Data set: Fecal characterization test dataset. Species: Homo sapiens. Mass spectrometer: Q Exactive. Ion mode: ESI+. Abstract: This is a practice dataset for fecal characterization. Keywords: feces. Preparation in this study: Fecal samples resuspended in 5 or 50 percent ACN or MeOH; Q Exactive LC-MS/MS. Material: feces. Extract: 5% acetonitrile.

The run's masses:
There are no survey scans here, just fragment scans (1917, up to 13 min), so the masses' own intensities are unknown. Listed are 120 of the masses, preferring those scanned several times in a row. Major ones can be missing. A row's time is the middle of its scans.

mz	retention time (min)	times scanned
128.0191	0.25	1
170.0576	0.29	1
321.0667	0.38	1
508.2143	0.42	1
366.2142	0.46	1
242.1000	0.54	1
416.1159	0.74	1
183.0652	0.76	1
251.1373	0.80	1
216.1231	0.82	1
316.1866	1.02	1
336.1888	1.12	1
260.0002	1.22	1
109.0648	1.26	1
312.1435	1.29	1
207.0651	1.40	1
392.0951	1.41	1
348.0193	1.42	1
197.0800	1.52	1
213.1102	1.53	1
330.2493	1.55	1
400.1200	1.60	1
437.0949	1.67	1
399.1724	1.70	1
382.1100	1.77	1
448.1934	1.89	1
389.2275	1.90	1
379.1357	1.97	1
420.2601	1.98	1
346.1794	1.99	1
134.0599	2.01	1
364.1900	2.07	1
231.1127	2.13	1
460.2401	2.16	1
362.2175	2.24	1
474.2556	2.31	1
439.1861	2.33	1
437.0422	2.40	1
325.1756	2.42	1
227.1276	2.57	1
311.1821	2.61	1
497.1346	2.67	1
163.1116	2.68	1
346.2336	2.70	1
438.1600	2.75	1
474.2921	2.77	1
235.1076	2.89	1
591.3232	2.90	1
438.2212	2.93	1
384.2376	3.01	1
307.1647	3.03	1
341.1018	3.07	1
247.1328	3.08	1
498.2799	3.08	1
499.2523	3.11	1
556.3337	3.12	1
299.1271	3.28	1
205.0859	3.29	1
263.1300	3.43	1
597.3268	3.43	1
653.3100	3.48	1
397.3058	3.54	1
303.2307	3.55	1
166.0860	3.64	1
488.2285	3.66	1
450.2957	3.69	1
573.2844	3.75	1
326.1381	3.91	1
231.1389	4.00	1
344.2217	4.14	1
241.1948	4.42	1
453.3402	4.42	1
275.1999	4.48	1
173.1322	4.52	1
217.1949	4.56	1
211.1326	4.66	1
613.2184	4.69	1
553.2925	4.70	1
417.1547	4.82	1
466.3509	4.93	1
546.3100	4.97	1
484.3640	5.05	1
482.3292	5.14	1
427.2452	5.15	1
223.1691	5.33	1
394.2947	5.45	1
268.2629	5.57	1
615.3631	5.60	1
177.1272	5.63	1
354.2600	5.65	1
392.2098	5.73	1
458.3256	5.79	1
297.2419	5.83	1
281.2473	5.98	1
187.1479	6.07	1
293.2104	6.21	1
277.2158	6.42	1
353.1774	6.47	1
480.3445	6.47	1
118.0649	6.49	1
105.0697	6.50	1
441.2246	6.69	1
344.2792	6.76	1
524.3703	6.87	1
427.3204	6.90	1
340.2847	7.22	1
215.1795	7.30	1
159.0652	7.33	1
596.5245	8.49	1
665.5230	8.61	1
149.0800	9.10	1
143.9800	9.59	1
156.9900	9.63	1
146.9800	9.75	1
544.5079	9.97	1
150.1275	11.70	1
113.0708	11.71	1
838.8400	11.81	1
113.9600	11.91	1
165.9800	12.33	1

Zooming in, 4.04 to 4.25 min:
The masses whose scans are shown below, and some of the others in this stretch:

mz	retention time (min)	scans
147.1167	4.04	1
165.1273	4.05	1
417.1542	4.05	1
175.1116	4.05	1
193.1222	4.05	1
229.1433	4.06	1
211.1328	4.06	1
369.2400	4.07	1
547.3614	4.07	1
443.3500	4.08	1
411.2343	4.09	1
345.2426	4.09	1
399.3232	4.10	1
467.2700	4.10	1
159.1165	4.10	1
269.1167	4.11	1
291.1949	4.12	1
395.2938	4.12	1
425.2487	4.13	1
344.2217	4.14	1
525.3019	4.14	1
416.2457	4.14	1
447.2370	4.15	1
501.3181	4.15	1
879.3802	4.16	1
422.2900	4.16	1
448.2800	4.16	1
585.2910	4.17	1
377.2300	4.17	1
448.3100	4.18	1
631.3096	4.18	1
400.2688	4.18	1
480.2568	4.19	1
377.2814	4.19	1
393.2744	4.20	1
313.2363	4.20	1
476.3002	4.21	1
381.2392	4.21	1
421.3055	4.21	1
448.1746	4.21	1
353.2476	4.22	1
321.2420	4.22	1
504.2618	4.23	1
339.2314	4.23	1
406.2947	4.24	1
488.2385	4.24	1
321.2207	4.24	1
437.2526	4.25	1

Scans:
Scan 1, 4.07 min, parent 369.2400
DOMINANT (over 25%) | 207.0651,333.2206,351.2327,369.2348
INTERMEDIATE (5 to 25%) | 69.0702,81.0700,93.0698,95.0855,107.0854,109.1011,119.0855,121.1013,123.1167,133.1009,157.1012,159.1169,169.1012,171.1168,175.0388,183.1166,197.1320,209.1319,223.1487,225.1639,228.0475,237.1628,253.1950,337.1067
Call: By mass alone: 171.1168 C13H15+, 169.1012 C13H13+, 159.1169 C12H15+, 157.1012 C12H13+, 133.1009 C10H13+, 123.1167 C9H15+, 121.1013 C9H13+, 119.0855 C9H11+, 109.1011 C8H13+, 107.0854 C8H11+, 95.0855 C7H11+, 93.0698 C7H9+, 81.0700 C6H9+, 69.0702 C5H9+.

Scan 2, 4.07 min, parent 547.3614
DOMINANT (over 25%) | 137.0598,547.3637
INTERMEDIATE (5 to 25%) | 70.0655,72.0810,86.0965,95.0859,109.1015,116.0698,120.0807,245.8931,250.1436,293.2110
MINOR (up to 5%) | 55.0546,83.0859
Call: By mass alone: 120.0807 C8H10N+, 109.1015 C8H13+, 95.0859 C7H11+, 86.0965 C5H12N+, 83.0859 C6H11+, 72.0810 C4H10N+, 70.0655 C4H8N+, 55.0546 C4H7+.

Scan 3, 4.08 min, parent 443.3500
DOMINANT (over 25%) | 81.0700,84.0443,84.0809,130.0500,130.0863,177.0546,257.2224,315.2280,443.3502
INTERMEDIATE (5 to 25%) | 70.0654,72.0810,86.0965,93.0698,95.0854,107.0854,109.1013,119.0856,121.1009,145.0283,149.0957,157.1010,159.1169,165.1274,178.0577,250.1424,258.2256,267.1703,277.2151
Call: By mass alone: 165.1274 C11H17O+, 159.1169 C12H15+, 157.1010 C12H13+, 130.0863 C6H12NO2+, 130.0500 C5H8NO3+, 121.1009 C9H13+, 119.0856 C9H11+, 109.1013 C8H13+, 107.0854 C8H11+, 95.0854 C7H11+, 93.0698 C7H9+, 86.0965 C5H12N+, 84.0809 C5H10N+, 84.0443 C4H6NO+, 81.0700 C6H9+, 72.0810 C4H10N+, 70.0654 C4H8N+.

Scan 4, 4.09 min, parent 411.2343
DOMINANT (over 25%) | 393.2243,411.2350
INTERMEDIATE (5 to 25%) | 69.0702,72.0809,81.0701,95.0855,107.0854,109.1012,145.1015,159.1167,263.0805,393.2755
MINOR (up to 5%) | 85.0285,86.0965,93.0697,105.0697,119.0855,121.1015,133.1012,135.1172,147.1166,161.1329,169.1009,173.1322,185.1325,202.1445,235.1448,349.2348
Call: Losses from the precursor: H2O to 393.2243. By mass alone: 173.1322 C13H17+, 169.1009 C13H13+, 161.1329 C12H17+, 159.1167 C12H15+, 147.1166 C11H15+, 145.1015 C11H13+, 135.1172 C10H15+, 133.1012 C10H13+, 121.1015 C9H13+, 119.0855 C9H11+, 109.1012 C8H13+, 107.0854 C8H11+, 105.0697 C8H9+, 95.0855 C7H11+, 93.0697 C7H9+, 86.0965 C5H12N+, 85.0285 C4H5O2+, 81.0701 C6H9+, 72.0809 C4H10N+, 69.0702 C5H9+.

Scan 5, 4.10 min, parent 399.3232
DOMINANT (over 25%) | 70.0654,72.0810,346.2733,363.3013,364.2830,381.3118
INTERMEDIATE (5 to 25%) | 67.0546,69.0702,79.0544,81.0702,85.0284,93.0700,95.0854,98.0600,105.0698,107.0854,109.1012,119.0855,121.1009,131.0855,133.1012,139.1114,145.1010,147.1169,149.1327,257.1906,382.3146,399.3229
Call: C22H43N2O4+; most likely C22H42N2O4 as [M+H]+. No structure assigned. Confidence 0.90.
Peak assignments:
- 399.3229 C22H43N2O4+ precursor
- 381.3118 C22H41N2O3+ (loss of H2O)
- 364.2830 C22H38NO3+ (loss of H2O + NH3)
- 363.3013 C22H39N2O2+ (loss of 2 H2O)
- 346.2733 C22H36NO2+ (loss of 2 H2O + NH3)
- 149.1327 C11H17+
- 147.1169 C11H15+
- 145.1010 C11H13+
- 139.1114 C9H15O+
- 133.1012 C10H13+
- 131.0855 C10H11+
- 121.1009 C9H13+
- 119.0855 C9H11+
- 109.1012 C8H13+
- 107.0854 C8H11+
- 105.0698 C8H9+
- 98.0600 C5H8NO+
- 95.0854 C7H11+
- 93.0700 C7H9+
- 85.0284 C4H5O2+
- 81.0702 C6H9+
- 79.0544 C6H7+
- 72.0810 C4H10N+
- 70.0654 C4H8N+
- 69.0702 C5H9+
- 67.0546 C5H7+

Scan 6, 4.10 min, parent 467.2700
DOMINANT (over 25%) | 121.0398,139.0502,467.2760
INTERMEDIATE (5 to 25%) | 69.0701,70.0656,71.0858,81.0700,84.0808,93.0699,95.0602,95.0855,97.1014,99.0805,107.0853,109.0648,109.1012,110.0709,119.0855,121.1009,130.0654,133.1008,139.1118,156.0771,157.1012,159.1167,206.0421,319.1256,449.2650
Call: By mass alone: 159.1167 C12H15+, 157.1012 C12H13+, 139.1118 C9H15O+, 139.0502 C6H7N2O2+, 133.1008 C10H13+, 130.0654 C9H8N+, 121.1009 C9H13+, 119.0855 C9H11+, 110.0709 C5H8N3+, 109.1012 C8H13+, 109.0648 C7H9O+, 107.0853 C8H11+, 99.0805 C6H11O+, 97.1014 C7H13+, 95.0855 C7H11+, 95.0602 C5H7N2+, 93.0699 C7H9+, 84.0808 C5H10N+, 81.0700 C6H9+, 71.0858 C5H11+, 70.0656 C4H8N+, 69.0701 C5H9+.

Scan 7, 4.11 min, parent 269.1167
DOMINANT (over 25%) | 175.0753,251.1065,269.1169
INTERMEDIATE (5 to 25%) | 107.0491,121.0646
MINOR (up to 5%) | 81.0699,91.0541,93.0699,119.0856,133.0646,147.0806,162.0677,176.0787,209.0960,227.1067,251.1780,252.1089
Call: Ion formula C17H17O3+; adduct and structure open. Confidence 1.00.
Peak assignments:
- 269.1169 C17H17O3+ precursor
- 251.1065 C17H15O2+ (loss of H2O)
- 175.0753 C11H11O2+ (loss of C6H6O)
- 133.0646 C9H9O+
- 121.0646 C8H9O+
- 107.0491 C7H7O+

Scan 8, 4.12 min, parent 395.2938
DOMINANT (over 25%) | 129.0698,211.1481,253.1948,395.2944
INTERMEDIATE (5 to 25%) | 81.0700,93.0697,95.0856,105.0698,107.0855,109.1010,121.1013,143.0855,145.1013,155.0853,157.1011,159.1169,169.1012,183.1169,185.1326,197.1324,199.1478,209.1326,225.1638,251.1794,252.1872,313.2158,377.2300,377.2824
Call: Ion formula C27H39O2+; adduct and structure open. Confidence 0.99. Likely class: Steroids and steroid derivatives.
Peak assignments:
- 395.2944 C27H39O2+ precursor
- 377.2824 C27H37O+ (loss of H2O)
- 313.2158 C21H29O2+ (loss of C6H10)
- 253.1948 C19H25+
- 252.1872 C19H24+•
- 251.1794 C19H23+
- 225.1638 C17H21+
- 211.1481 C16H19+
- 209.1326 C16H17+
- 199.1478 C15H19+
- 197.1324 C15H17+
- 185.1326 C14H17+
- 183.1169 C14H15+
- 169.1012 C13H13+
- 159.1169 C12H15+
- 157.1011 C12H13+
- 155.0853 C12H11+
- 145.1013 C11H13+
- 143.0855 C11H11+
- 129.0698 C10H9+
- 121.1013 C9H13+
- 109.1010 C8H13+
- 107.0855 C8H11+
- 105.0698 C8H9+
- 95.0856 C7H11+
- 93.0697 C7H9+
- 81.0700 C6H9+

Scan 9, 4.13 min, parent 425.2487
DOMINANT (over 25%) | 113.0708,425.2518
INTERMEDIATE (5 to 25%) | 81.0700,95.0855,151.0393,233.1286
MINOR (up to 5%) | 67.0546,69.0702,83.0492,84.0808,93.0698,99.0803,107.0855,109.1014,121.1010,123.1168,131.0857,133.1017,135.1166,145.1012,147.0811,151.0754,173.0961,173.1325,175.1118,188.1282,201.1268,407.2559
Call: By mass alone: 173.1325 C13H17+, 145.1012 C11H13+, 135.1166 C10H15+, 133.1017 C10H13+, 131.0857 C10H11+, 123.1168 C9H15+, 121.1010 C9H13+, 113.0708 C5H9N2O+, 109.1014 C8H13+, 107.0855 C8H11+, 99.0803 C6H11O+, 95.0855 C7H11+, 93.0698 C7H9+, 84.0808 C5H10N+, 83.0492 C5H7O+, 81.0700 C6H9+, 69.0702 C5H9+, 67.0546 C5H7+.

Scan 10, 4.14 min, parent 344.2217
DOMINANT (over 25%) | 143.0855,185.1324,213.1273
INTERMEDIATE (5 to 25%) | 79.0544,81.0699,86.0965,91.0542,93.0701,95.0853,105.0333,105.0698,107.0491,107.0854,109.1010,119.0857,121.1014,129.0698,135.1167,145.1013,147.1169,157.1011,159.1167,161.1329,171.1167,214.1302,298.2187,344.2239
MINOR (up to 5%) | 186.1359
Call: Ion formula C21H30NO3+; adduct and structure open. Confidence 0.93.
Peak assignments:
- 344.2239 C21H30NO3+ precursor
- 213.1273 C15H17O+
- 185.1324 C14H17+
- 171.1167 C13H15+
- 161.1329 C12H17+
- 159.1167 C12H15+
- 157.1011 C12H13+
- 147.1169 C11H15+
- 145.1013 C11H13+
- 143.0855 C11H11+
- 135.1167 C10H15+
- 129.0698 C10H9+
- 121.1014 C9H13+
- 119.0857 C9H11+
- 109.1010 C8H13+
- 107.0854 C8H11+
- 107.0491 C7H7O+
- 105.0698 C8H9+
- 105.0333 C7H5O+
- 95.0853 C7H11+
- 93.0701 C7H9+
- 91.0542 C7H7+
- 86.0965 C5H12N+
- 81.0699 C6H9+
- 79.0544 C6H7+

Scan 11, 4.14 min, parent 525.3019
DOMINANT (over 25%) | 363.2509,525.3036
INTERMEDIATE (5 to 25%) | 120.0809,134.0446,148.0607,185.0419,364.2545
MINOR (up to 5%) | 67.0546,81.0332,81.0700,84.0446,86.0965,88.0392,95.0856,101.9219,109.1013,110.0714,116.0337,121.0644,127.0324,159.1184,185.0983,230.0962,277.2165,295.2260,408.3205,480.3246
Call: Losses from the precursor: C6H10O5 to 363.2509. By mass alone: 120.0809 C8H10N+.

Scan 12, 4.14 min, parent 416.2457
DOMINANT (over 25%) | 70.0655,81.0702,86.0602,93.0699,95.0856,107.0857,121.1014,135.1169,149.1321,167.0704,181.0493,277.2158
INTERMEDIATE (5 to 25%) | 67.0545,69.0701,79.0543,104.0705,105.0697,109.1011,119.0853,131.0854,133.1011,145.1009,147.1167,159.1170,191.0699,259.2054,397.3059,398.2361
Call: C21H38NO5S+ fits the precursor's mass; [M+H]+ of C21H37NO5S. Structure not assigned.
Peak assignments:
- 398.2361 C21H36NO4S+ (loss of H2O)
- 277.2158 C18H29O2+
- 259.2054 C18H27O+
- 191.0699 C11H11O3+
- 181.0493 C9H9O4+
- 167.0704 C9H11O3+
- 159.1170 C12H15+
- 149.1321 C11H17+
- 147.1167 C11H15+
- 145.1009 C11H13+
- 135.1169 C10H15+
- 133.1011 C10H13+
- 131.0854 C10H11+
- 121.1014 C9H13+
- 119.0853 C9H11+
- 109.1011 C8H13+
- 107.0857 C8H11+
- 105.0697 C8H9+
- 104.0705 C4H10NO2+
- 95.0856 C7H11+
- 93.0699 C7H9+
- 86.0602 C4H8NO+
- 81.0702 C6H9+
- 79.0543 C6H7+
- 70.0655 C4H8N+
- 69.0701 C5H9+
- 67.0545 C5H7+

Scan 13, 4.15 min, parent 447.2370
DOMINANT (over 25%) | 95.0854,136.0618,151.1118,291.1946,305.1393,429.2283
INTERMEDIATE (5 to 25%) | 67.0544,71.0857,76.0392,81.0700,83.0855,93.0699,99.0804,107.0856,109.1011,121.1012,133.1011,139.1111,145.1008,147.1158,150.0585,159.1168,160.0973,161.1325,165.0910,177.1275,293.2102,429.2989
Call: Ion formula C25H35O7+; adduct and structure open. Confidence 0.91.
Peak assignments:
- 429.2283 C25H33O6+ (loss of H2O)
- 305.1393 C17H21O5+
- 293.2102 C18H29O3+
- 291.1946 C18H27O3+
- 177.1275 C12H17O+
- 165.0910 C10H13O2+
- 161.1325 C12H17+
- 159.1168 C12H15+
- 151.1118 C10H15O+
- 145.1008 C11H13+
- 139.1111 C9H15O+
- 133.1011 C10H13+
- 121.1012 C9H13+
- 109.1011 C8H13+
- 107.0856 C8H11+
- 99.0804 C6H11O+
- 95.0854 C7H11+
- 93.0699 C7H9+
- 83.0855 C6H11+
- 81.0700 C6H9+
- 71.0857 C5H11+
- 67.0544 C5H7+

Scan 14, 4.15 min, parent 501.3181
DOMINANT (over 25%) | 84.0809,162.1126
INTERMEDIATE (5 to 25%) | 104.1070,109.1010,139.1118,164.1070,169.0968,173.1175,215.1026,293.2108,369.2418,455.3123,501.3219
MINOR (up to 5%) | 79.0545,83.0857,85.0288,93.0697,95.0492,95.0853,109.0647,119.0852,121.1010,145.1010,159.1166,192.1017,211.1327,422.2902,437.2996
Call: Losses from the precursor: CH2O2 to 455.3123. By mass alone: 173.1175 C9H17O3+, 164.1070 C10H14NO+, 162.1126 C7H16NO3+, 139.1118 C9H15O+, 109.1010 C8H13+, 104.1070 C5H14NO+, 84.0809 C5H10N+. Formula candidates: C25H45N2O8+ 0.42.

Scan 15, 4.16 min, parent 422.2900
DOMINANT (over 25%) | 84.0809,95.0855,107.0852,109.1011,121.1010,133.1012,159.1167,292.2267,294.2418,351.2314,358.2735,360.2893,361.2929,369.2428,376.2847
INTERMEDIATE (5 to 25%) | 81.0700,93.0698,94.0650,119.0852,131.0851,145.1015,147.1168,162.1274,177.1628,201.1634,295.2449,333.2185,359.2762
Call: Ion formula C24H40NO5+; adduct and structure open. Confidence 1.00.
Peak assignments:
- 376.2847 C23H38NO3+ (loss of CH2O2)
- 369.2428 C24H33O3+ (loss of 2 H2O + NH3)
- 360.2893 C23H38NO2+ (loss of CH2O3)
- 358.2735 C23H36NO2+ (loss of CH2O2 + H2O)
- 351.2314 C24H31O2+
- 294.2418 C18H32NO2+
- 292.2267 C18H30NO2+
- 201.1634 C15H21+
- 177.1628 C13H21+
- 162.1274 C11H16N+
- 159.1167 C12H15+
- 147.1168 C11H15+
- 145.1015 C11H13+
- 133.1012 C10H13+
- 131.0851 C10H11+
- 121.1010 C9H13+
- 119.0852 C9H11+
- 109.1011 C8H13+
- 107.0852 C8H11+
- 95.0855 C7H11+
- 93.0698 C7H9+
- 81.0700 C6H9+

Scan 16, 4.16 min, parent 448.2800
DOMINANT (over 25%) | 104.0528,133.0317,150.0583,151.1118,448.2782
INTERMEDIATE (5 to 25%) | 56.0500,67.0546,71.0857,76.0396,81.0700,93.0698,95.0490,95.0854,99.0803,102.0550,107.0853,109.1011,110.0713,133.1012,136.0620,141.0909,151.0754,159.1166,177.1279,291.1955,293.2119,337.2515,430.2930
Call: By mass alone: 159.1166 C12H15+, 151.1118 C10H15O+, 141.0909 C8H13O2+, 136.0620 C5H6N5+, 133.1012 C10H13+, 110.0713 C5H8N3+, 109.1011 C8H13+, 107.0853 C8H11+, 102.0550 C4H8NO2+, 99.0803 C6H11O+, 95.0854 C7H11+, 95.0490 C6H7O+, 93.0698 C7H9+, 81.0700 C6H9+, 76.0396 C2H6NO2+, 71.0857 C5H11+, 67.0546 C5H7+, 56.0500 C3H6N+.

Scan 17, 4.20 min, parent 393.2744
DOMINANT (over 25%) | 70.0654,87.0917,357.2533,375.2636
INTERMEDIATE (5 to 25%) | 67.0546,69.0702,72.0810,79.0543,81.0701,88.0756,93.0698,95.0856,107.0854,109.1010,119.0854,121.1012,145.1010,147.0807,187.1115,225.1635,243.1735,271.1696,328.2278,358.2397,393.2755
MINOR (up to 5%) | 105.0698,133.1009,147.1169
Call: C22H37N2O4+; most likely C22H36N2O4 as [M+H]+. No structure assigned. Confidence 0.84.
Peak assignments:
- 393.2755 C22H37N2O4+ precursor
- 375.2636 C22H35N2O3+ (loss of H2O)
- 357.2533 C22H33N2O2+ (loss of 2 H2O)
- 328.2278 C21H30NO2+
- 243.1735 C17H23O+
- 187.1115 C13H15O+
- 147.1169 C11H15+
- 147.0807 C10H11O+
- 145.1010 C11H13+
- 133.1009 C10H13+
- 121.1012 C9H13+
- 119.0854 C9H11+
- 109.1010 C8H13+
- 107.0854 C8H11+
- 105.0698 C8H9+
- 95.0856 C7H11+
- 93.0698 C7H9+
- 88.0756 C4H10NO+
- 87.0917 C4H11N2+
- 81.0701 C6H9+
- 79.0543 C6H7+
- 72.0810 C4H10N+
- 70.0654 C4H8N+
- 69.0702 C5H9+
- 67.0546 C5H7+

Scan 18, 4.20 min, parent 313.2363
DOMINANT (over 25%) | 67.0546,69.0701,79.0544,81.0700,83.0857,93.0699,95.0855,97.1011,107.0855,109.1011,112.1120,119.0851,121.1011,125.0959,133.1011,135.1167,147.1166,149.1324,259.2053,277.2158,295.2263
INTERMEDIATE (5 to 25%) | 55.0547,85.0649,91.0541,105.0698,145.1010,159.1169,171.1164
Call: Ion formula C18H33O4+; adduct and structure open. Confidence 1.00.
Peak assignments:
- 295.2263 C18H31O3+ (loss of H2O)
- 277.2158 C18H29O2+ (loss of 2 H2O)
- 259.2053 C18H27O+ (loss of 3 H2O)
- 171.1164 C13H15+
- 159.1169 C12H15+
- 149.1324 C11H17+
- 147.1166 C11H15+
- 145.1010 C11H13+
- 135.1167 C10H15+
- 133.1011 C10H13+
- 125.0959 C8H13O+
- 121.1011 C9H13+
- 119.0851 C9H11+
- 109.1011 C8H13+
- 107.0855 C8H11+
- 105.0698 C8H9+
- 97.1011 C7H13+
- 95.0855 C7H11+
- 93.0699 C7H9+
- 91.0541 C7H7+
- 85.0649 C5H9O+
- 83.0857 C6H11+
- 81.0700 C6H9+
- 79.0544 C6H7+
- 69.0701 C5H9+
- 67.0546 C5H7+
- 55.0547 C4H7+

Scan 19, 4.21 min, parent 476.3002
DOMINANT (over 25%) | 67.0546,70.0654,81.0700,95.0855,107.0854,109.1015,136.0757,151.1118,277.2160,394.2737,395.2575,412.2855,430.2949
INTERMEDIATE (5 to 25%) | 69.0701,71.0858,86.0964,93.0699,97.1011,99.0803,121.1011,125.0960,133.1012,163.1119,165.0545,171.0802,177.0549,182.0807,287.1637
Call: Ion formula C27H42NO6+; adduct and structure open. Confidence 0.97.
Peak assignments:
- 430.2949 C26H40NO4+ (loss of CH2O2)
- 412.2855 C26H38NO3+ (loss of CH2O2 + H2O)
- 395.2575 C26H35O3+
- 394.2737 C26H36NO2+
- 287.1637 C18H23O3+
- 277.2160 C18H29O2+
- 182.0807 C9H12NO3+
- 177.0549 C10H9O3+
- 171.0802 C12H11O+
- 165.0545 C9H9O3+
- 163.1119 C11H15O+
- 151.1118 C10H15O+
- 136.0757 C8H10NO+
- 133.1012 C10H13+
- 125.0960 C8H13O+
- 121.1011 C9H13+
- 109.1015 C8H13+
- 107.0854 C8H11+
- 99.0803 C6H11O+
- 97.1011 C7H13+
- 95.0855 C7H11+
- 93.0699 C7H9+
- 86.0964 C5H12N+
- 81.0700 C6H9+
- 71.0858 C5H11+
- 70.0654 C4H8N+
- 69.0701 C5H9+
- 67.0546 C5H7+

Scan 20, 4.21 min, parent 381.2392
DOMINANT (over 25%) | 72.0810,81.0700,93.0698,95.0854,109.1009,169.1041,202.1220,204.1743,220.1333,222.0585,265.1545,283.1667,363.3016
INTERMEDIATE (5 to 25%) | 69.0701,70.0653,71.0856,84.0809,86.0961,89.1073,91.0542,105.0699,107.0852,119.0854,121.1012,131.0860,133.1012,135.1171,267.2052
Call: By mass alone: 135.1171 C10H15+, 133.1012 C10H13+, 131.0860 C10H11+, 121.1012 C9H13+, 119.0854 C9H11+, 109.1009 C8H13+, 107.0852 C8H11+, 105.0699 C8H9+, 95.0854 C7H11+, 93.0698 C7H9+, 91.0542 C7H7+, 89.1073 C4H13N2+, 86.0961 C5H12N+, 84.0809 C5H10N+, 81.0700 C6H9+, 72.0810 C4H10N+, 71.0856 C5H11+, 70.0653 C4H8N+, 69.0701 C5H9+. Formula candidates: C20H33N2O5+ 0.08.

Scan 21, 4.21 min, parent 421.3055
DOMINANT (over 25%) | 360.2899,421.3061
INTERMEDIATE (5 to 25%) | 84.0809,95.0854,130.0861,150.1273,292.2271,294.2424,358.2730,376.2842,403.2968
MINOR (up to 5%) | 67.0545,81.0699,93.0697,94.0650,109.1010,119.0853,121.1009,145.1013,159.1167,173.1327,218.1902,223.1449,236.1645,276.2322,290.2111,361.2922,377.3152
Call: Tentative composition C24H41N2O4+. Confidence 0.78.
Peak assignments:
- 421.3061 C24H41N2O4+ precursor
- 403.2968 C24H39N2O3+ (loss of H2O)
- 377.3152 C23H41N2O2+ (loss of CO2)
- 376.2842 C23H38NO3+ (loss of CH3NO)
- 360.2899 C23H38NO2+ (loss of CH3NO2)
- 358.2730 C23H36NO2+ (loss of CH5NO2)
- 294.2424 C18H32NO2+
- 292.2271 C18H30NO2+
- 290.2111 C18H28NO2+
- 276.2322 C18H30NO+
- 236.1645 C14H22NO2+
- 223.1449 C12H19N2O2+
- 218.1902 C15H24N+
- 173.1327 C13H17+
- 159.1167 C12H15+
- 150.1273 C10H16N+
- 145.1013 C11H13+
- 130.0861 C6H12NO2+
- 121.1009 C9H13+
- 119.0853 C9H11+
- 109.1010 C8H13+
- 95.0854 C7H11+
- 94.0650 C6H8N+
- 93.0697 C7H9+
- 84.0809 C5H10N+
- 81.0699 C6H9+
- 67.0545 C5H7+

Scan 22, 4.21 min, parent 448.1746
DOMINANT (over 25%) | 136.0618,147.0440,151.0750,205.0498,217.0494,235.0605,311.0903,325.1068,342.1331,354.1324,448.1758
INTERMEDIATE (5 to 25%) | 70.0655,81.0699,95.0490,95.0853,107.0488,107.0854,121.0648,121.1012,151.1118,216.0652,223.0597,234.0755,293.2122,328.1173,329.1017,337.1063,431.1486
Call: C26H26NO6+; most likely C26H25NO6 as [M+H]+. No structure assigned. Confidence 0.91.
Peak assignments:
- 448.1758 C26H26NO6+ precursor
- 431.1486 C26H23O6+ (loss of NH3)
- 354.1324 C20H20NO5+ (loss of C6H6O)
- 342.1331 C19H20NO5+
- 337.1063 C20H17O5+
- 329.1017 C18H17O6+
- 328.1173 C18H18NO5+
- 325.1068 C19H17O5+
- 311.0903 C18H15O5+
- 235.0605 C12H11O5+
- 234.0755 C12H12NO4+
- 223.0597 C11H11O5+
- 217.0494 C12H9O4+
- 216.0652 C12H10NO3+
- 205.0498 C11H9O4+
- 151.1118 C10H15O+
- 151.0750 C9H11O2+
- 147.0440 C9H7O2+
- 121.1012 C9H13+
- 121.0648 C8H9O+
- 107.0854 C8H11+
- 107.0488 C7H7O+
- 95.0853 C7H11+
- 95.0490 C6H7O+
- 81.0699 C6H9+
- 70.0655 C4H8N+

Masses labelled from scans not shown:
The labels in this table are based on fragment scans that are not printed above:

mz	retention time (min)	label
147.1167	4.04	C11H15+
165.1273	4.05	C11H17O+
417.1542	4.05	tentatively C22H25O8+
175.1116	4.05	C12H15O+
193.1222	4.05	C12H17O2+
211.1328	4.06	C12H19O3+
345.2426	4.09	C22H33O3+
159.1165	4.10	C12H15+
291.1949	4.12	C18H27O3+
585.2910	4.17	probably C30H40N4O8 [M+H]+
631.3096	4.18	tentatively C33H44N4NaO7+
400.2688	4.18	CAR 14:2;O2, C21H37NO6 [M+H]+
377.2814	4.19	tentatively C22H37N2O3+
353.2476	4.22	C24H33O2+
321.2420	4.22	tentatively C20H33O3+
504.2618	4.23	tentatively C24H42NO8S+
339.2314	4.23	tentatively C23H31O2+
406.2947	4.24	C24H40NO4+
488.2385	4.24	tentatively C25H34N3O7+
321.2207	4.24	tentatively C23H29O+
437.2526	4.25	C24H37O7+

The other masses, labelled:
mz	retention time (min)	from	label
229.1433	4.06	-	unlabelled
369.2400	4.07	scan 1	unlabelled
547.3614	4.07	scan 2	unlabelled
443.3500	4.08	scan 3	unlabelled
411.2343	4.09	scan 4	unlabelled
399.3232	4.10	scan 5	probably C22H42N2O4 [M+H]+
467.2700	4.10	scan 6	unlabelled
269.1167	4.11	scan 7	C17H17O3+
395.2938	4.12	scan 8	C27H39O2+
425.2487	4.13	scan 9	unlabelled
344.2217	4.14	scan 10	C21H30NO3+
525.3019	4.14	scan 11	unlabelled
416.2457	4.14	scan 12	probably C21H37NO5S [M+H]+
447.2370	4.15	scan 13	C25H35O7+
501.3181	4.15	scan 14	unlabelled
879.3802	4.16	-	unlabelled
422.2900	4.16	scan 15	C24H40NO5+
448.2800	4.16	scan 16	unlabelled
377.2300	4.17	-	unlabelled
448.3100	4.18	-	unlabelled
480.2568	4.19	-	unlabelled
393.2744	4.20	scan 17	probably C22H36N2O4 [M+H]+
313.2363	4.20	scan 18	C18H33O4+
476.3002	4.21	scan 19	C27H42NO6+
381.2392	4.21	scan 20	unlabelled
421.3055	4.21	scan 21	tentatively C24H41N2O4+
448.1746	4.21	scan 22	probably C26H25NO6 [M+H]+